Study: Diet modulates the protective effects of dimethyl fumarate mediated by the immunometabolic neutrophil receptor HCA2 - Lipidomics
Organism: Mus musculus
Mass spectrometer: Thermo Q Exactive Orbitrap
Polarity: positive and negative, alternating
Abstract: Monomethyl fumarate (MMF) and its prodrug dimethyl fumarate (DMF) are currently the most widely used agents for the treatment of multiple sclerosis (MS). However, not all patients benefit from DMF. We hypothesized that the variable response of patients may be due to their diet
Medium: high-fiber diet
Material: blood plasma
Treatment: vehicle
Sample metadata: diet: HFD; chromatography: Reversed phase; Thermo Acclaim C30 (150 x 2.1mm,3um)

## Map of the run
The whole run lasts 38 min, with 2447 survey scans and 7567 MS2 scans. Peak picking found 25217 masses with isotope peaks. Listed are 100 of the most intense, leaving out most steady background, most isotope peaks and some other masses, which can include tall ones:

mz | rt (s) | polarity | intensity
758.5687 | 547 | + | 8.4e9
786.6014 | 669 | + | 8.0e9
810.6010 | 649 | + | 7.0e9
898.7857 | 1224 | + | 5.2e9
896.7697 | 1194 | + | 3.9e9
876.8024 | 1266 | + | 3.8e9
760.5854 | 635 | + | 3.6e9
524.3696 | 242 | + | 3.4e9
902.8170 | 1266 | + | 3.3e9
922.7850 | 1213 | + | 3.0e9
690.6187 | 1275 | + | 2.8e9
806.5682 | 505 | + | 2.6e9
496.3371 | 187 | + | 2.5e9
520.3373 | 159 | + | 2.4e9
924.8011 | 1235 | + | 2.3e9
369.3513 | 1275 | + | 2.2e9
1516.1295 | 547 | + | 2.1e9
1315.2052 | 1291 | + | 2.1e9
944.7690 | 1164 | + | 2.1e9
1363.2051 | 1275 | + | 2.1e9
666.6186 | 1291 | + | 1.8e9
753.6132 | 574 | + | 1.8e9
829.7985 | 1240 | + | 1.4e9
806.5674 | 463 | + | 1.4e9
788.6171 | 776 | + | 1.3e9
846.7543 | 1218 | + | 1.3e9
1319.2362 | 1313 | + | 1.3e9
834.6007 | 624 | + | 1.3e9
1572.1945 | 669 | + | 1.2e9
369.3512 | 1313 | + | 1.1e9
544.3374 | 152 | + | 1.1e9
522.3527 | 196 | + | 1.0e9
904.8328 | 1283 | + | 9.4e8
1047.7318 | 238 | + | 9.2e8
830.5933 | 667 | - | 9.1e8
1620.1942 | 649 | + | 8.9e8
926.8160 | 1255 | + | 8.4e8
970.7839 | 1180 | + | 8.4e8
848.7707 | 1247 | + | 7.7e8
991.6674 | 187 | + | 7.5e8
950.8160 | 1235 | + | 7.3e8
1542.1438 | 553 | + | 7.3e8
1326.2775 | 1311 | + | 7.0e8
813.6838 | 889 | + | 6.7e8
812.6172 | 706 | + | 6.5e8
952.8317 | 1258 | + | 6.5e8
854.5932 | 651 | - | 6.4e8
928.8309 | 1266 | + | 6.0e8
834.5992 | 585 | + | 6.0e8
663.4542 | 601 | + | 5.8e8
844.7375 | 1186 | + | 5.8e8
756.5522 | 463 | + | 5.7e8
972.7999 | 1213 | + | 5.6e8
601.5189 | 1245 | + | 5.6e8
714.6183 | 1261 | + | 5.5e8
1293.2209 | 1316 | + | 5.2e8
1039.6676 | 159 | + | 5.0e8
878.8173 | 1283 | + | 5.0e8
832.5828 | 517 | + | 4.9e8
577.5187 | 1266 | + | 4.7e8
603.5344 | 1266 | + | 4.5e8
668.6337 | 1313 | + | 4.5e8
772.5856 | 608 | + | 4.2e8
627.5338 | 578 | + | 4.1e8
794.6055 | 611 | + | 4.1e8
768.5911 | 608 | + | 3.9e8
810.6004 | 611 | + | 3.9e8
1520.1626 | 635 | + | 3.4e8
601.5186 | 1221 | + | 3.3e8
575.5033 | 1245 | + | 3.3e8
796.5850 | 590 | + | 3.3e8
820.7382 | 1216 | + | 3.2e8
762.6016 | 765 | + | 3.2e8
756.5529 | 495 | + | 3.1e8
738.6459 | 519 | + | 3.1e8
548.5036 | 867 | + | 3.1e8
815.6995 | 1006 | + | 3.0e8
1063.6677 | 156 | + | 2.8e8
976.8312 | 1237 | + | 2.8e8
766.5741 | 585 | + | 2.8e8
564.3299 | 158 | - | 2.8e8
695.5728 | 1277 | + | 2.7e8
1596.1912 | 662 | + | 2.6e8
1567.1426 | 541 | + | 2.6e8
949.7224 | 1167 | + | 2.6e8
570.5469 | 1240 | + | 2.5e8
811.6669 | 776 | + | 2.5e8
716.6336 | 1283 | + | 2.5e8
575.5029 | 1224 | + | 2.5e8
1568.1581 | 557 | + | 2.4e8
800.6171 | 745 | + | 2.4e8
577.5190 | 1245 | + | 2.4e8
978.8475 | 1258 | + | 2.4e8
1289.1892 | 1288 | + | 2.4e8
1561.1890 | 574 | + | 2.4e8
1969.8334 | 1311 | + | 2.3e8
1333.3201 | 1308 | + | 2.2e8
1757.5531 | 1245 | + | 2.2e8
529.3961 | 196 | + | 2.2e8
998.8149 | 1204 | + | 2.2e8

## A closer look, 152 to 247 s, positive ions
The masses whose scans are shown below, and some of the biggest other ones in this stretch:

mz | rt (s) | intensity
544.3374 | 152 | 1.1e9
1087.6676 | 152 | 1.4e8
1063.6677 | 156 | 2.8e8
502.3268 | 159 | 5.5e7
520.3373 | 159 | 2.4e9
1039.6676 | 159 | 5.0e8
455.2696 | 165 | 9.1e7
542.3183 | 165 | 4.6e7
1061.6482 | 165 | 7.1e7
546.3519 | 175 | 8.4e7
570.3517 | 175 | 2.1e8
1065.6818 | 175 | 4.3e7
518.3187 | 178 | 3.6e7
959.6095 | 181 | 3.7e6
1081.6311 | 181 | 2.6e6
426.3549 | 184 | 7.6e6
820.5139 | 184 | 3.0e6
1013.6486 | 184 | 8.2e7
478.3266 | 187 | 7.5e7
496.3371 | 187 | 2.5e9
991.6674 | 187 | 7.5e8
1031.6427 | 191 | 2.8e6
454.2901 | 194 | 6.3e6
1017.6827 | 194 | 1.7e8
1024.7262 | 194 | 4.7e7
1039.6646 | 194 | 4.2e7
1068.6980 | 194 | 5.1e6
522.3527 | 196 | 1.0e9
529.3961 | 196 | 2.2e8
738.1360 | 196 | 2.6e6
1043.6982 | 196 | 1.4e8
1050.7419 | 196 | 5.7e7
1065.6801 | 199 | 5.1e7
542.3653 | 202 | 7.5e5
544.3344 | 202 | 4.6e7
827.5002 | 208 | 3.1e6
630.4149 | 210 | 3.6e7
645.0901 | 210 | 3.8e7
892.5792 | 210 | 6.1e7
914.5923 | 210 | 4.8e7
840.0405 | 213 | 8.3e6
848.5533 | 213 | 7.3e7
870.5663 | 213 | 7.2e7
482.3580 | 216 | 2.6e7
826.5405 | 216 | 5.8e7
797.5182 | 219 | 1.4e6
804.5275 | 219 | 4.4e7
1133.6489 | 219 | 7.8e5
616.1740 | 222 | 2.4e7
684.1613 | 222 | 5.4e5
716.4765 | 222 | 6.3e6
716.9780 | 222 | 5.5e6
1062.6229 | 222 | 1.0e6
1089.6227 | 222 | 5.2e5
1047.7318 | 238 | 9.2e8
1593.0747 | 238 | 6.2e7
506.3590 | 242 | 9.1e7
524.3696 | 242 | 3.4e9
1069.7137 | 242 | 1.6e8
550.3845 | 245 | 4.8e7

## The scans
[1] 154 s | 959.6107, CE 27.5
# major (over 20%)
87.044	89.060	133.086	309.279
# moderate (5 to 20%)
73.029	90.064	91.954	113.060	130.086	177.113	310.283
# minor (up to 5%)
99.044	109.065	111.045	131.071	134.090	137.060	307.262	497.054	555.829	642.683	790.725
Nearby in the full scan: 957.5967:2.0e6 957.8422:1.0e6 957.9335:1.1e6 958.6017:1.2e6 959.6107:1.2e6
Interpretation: Likely the lipid LPC 15:1 (C23H46NO7P, [2M+H]+). This ion alone may not settle the call.
Peak formulas, by exact mass:
- 73.029 = C3H5O2+
- 87.044 = C4H7O2+
- 89.060 = C4H9O2+
- 99.044 = C5H7O2+
- 111.045 = C6H7O2+
- 113.060 = C6H9O2+
- 130.086 = C6H12NO2+
- 133.086 = C6H13O3+
- 137.060 = C8H9O2+
- 177.113 = C8H17O4+
- 309.279 = C20H37O2+

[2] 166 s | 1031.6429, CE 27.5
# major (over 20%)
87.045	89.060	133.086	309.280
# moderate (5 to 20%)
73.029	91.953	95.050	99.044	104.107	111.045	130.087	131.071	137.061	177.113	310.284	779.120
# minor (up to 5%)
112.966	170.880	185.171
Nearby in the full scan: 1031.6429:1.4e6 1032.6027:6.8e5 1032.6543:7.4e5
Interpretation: Small ions: 104.107 C5H14NO+, 89.060 C4H9O2+, 87.045 C4H7O2+, 73.029 C3H5O2+.

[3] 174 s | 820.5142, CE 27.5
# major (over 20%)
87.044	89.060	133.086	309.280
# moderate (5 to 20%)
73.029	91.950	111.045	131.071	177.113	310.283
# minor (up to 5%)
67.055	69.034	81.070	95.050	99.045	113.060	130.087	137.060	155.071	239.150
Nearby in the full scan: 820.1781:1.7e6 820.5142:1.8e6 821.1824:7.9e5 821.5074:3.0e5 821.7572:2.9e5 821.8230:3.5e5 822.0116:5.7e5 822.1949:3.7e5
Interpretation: Small ions: 89.060 C4H9O2+, 87.044 C4H7O2+, 73.029 C3H5O2+.

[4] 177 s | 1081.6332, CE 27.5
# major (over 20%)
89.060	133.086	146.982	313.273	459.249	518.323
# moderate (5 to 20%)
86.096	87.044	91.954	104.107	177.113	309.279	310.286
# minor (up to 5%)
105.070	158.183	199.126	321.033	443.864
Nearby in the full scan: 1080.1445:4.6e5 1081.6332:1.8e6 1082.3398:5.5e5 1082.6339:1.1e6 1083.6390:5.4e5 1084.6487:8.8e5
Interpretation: Small ions: 104.107 C5H14NO+, 89.060 C4H9O2+, 87.044 C4H7O2+, 86.096 C5H12N+.

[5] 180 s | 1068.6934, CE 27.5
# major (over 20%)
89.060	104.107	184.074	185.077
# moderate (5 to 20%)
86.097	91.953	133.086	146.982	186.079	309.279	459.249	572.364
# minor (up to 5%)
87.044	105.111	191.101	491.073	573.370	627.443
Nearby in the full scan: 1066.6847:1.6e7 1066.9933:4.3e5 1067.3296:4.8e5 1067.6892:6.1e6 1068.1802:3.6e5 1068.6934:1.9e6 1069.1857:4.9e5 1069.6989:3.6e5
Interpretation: Small ions: 104.107 C5H14NO+, 89.060 C4H9O2+, 86.097 C5H12N+.

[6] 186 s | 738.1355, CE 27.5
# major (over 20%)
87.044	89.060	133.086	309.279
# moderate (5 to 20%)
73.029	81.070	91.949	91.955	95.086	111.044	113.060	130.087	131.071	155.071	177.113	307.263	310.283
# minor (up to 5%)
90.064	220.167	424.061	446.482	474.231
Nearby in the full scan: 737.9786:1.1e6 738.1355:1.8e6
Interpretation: Small ions: 95.086 C7H11+, 89.060 C4H9O2+, 87.044 C4H7O2+, 81.070 C6H9+, 73.029 C3H5O2+.

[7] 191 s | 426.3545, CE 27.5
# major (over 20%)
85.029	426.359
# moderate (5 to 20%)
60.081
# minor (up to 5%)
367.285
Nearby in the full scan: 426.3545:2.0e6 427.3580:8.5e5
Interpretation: Ion formula C25H48NO4+; adduct and structure open. Likely class: Fatty Acyls.
Peak formulas, by exact mass:
- 60.081 = C3H10N+
- 85.029 = C4H5O2+
- 426.359 = C25H48NO4+ (precursor)

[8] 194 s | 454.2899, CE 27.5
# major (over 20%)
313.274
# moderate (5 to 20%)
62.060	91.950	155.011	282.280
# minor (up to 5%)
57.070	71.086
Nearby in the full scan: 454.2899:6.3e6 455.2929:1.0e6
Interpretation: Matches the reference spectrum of LPE 16:0: C21H44NO7P, ion [M+H]+.
Peak formulas, by exact mass:
- 155.011 = C3H8O5P+
- 282.280 = C18H36NO+
- 313.274 = C19H37O3+

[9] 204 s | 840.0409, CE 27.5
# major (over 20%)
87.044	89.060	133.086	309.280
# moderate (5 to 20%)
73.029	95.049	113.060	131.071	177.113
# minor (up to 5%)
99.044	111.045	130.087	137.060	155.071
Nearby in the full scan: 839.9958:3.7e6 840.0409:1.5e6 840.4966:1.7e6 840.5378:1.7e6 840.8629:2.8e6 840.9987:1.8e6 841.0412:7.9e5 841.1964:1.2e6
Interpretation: Small ions: 89.060 C4H9O2+, 87.044 C4H7O2+, 73.029 C3H5O2+. The spectrum may be mixed.

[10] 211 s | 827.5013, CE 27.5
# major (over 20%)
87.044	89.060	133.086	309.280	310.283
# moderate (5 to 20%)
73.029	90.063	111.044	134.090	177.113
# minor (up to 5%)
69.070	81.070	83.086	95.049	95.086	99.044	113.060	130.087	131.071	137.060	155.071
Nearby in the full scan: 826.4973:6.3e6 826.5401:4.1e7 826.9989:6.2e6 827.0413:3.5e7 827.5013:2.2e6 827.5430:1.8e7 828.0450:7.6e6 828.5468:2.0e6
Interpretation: Small ions: 89.060 C4H9O2+, 87.044 C4H7O2+, 73.029 C3H5O2+. The spectrum may be mixed.

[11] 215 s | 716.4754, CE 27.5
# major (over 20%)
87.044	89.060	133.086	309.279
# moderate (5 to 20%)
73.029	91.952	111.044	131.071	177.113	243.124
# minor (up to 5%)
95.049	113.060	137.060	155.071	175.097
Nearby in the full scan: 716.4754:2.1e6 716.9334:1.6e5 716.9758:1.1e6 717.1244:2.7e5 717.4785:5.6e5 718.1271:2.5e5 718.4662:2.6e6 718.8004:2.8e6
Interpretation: Candidate ion formulas, none certain: C34H70NO14+ 0.34; C41H66NO9+ 0.12. Small ions: 89.060 C4H9O2+, 87.044 C4H7O2+, 73.029 C3H5O2+.

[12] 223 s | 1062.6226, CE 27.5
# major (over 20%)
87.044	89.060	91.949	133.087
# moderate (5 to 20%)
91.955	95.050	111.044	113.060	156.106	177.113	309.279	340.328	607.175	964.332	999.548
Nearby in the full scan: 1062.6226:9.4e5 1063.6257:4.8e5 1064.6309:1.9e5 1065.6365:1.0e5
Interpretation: Small ions: 89.060 C4H9O2+, 87.044 C4H7O2+.

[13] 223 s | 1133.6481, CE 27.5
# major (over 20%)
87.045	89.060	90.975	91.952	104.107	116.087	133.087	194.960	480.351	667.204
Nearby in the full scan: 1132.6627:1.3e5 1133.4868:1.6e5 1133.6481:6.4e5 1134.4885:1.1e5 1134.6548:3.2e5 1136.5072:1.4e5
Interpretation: Small ions: 133.087 C6H13O3+, 104.107 C5H14NO+, 89.060 C4H9O2+, 87.045 C4H7O2+.

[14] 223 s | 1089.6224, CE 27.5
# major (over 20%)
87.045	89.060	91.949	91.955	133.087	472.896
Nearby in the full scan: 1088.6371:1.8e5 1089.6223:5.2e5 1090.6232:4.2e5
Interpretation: Small ions: 133.087 C6H13O3+, 89.060 C4H9O2+, 87.045 C4H7O2+.

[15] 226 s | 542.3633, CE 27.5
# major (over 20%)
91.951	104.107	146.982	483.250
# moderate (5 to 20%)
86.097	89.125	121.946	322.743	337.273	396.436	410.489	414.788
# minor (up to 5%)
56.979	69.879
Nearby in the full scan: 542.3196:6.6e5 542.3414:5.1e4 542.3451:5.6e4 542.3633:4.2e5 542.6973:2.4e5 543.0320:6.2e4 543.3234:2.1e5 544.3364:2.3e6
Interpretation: Small ions: 104.107 C5H14NO+, 86.097 C5H12N+. The spectrum may be mixed.

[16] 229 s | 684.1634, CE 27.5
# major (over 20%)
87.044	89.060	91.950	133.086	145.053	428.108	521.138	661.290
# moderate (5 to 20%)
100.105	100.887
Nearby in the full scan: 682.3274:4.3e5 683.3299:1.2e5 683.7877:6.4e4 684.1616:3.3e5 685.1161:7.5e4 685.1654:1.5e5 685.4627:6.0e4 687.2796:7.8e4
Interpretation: Small ions: 89.060 C4H9O2+, 87.044 C4H7O2+.

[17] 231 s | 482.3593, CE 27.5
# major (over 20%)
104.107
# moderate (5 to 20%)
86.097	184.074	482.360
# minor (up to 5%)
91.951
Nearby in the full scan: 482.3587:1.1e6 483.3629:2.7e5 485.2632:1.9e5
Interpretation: Likely the lipid LPC O-16:0 (C24H52NO6P, [M+H]+).
Peak formulas, by exact mass:
- 86.097 = C5H12N+
- 104.107 = C5H14NO+
- 184.074 = C5H15NO4P+
- 482.360 = C24H53NO6P+ (precursor)

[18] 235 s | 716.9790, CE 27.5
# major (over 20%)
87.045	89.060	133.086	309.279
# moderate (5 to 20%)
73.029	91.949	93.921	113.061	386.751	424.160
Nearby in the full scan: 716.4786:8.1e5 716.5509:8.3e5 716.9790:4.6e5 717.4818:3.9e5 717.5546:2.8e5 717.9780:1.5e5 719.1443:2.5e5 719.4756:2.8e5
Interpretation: Small ions: 113.061 C6H9O2+, 89.060 C4H9O2+, 87.045 C4H7O2+, 73.029 C3H5O2+. The spectrum may be mixed.

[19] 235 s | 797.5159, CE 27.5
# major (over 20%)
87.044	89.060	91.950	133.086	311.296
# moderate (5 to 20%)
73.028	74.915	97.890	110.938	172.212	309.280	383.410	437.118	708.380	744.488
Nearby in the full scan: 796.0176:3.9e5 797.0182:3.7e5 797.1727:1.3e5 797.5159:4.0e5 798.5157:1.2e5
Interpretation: Small ions: 89.060 C4H9O2+, 87.044 C4H7O2+, 73.028 C3H5O2+. The spectrum may be mixed.

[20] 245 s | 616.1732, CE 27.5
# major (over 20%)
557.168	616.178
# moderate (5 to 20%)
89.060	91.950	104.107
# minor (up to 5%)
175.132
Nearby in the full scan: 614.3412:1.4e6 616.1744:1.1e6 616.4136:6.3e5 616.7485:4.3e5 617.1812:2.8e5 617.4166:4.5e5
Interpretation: Candidate ion formulas, none certain: C33H31FN3O4S2+ 0.28. Small ions: 104.107 C5H14NO+, 89.060 C4H9O2+.

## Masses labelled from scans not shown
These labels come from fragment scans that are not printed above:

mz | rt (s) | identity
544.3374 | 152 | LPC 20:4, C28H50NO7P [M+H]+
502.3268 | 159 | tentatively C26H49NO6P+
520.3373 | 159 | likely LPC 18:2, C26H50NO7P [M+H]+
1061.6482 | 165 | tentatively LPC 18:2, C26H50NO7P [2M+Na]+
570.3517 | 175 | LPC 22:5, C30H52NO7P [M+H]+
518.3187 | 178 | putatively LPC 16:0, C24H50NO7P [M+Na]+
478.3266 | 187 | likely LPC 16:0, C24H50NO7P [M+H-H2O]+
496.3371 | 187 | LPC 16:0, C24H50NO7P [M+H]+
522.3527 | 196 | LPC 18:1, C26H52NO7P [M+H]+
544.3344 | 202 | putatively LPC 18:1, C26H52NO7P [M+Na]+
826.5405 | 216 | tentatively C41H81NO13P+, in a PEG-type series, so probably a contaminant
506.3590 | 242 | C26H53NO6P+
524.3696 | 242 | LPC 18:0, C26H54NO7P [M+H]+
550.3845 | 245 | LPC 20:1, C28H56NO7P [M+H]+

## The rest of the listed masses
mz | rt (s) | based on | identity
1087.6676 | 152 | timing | probably [2M+H]+ of the molecule that gives 544.3374 (LPC 20:4)
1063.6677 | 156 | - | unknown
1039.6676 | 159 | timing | probably [2M+H]+ of the molecule that gives 520.3373 (likely LPC 18:2)
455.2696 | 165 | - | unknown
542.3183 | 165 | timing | probably [M+Na]+ of the molecule that gives 1061.6482 (tentatively LPC 18:2)
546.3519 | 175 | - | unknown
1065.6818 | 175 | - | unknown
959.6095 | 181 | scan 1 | likely LPC 15:1, C23H46NO7P [2M+H]+
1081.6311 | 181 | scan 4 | unknown
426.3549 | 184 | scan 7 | C25H48NO4+
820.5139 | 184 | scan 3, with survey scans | probably an isotope peak of 820.1792
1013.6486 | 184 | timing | probably [2M+Na]+ of the molecule that gives 496.3371 (LPC 16:0)
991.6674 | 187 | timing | probably [2M+H]+ of the molecule that gives 496.3371 (LPC 16:0)
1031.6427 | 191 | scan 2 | unknown
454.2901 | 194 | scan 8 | putatively LPE 16:0, C21H44NO7P [M+H]+
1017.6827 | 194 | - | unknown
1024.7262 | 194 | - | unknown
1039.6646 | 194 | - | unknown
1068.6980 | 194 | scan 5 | unknown
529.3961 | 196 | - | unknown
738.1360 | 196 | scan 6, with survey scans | probably an isotope peak of 737.8018
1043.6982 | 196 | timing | probably [2M+H]+ of the molecule that gives 522.3527 (LPC 18:1)
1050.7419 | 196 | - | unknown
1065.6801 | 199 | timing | probably [2M+Na]+ of the molecule that gives 522.3527 (LPC 18:1)
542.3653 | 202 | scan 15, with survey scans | probably an isotope peak of 540.3628
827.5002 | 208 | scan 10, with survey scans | probably an isotope peak of 826.4968
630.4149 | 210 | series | probably an ethoxylated polymer, in a series 44.026 Da apart in neutral mass
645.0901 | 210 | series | probably an ethoxylated polymer, in a series 44.026 Da apart in neutral mass
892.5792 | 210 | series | probably an ethoxylated polymer, in a series 44.026 Da apart in neutral mass
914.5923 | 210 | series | probably an ethoxylated polymer, in a series 44.026 Da apart in neutral mass
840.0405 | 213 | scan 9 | unknown
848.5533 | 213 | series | probably an ethoxylated polymer, in a series 44.026 Da apart in neutral mass
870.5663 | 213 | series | probably an ethoxylated polymer, in a series 44.026 Da apart in neutral mass
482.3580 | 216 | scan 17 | likely LPC O-16:0, C24H52NO6P [M+H]+
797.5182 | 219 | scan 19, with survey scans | probably an isotope peak of 796.0145
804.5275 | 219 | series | probably an ethoxylated polymer, in a series 44.026 Da apart in neutral mass
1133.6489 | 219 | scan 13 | unknown
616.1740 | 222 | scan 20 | unknown
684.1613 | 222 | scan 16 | unknown
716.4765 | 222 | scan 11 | unknown
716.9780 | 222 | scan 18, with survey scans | probably an isotope peak of 716.4765
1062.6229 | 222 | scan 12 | unknown
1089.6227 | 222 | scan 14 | unknown
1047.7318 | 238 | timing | probably [2M+H]+ of the molecule that gives 524.3696 (LPC 18:0)
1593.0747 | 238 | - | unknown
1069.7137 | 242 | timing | probably [2M+Na]+ of the molecule that gives 524.3696 (LPC 18:0)

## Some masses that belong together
- At 152 s, 2 masses probably come from one molecule, LPC 20:4 (C28H50NO7P): 544.3374 [M+H]+ and 1087.6676 [2M+H]+.
- At 159 s, 2 masses probably come from one molecule, likely LPC 18:2 (C26H50NO7P): 520.3373 [M+H]+ and 1039.6676 [2M+H]+.
- At 165 s, 2 masses probably come from one molecule, tentatively LPC 18:2 (C26H50NO7P): 1061.6482 [2M+Na]+ and 542.3183 [M+Na]+.
- At 187 s, 3 masses probably come from one molecule, LPC 16:0 (C24H50NO7P): 496.3371 [M+H]+, 991.6674 [2M+H]+ and 1013.6486 [2M+Na]+.
- At 196 s, 3 masses probably come from one molecule, LPC 18:1 (C26H52NO7P): 522.3527 [M+H]+, 1043.6982 [2M+H]+ and 1065.6801 [2M+Na]+.
- At 242 s, 3 masses probably come from one molecule, LPC 18:0 (C26H54NO7P): 524.3696 [M+H]+, 1047.7318 [2M+H]+ and 1069.7137 [2M+Na]+.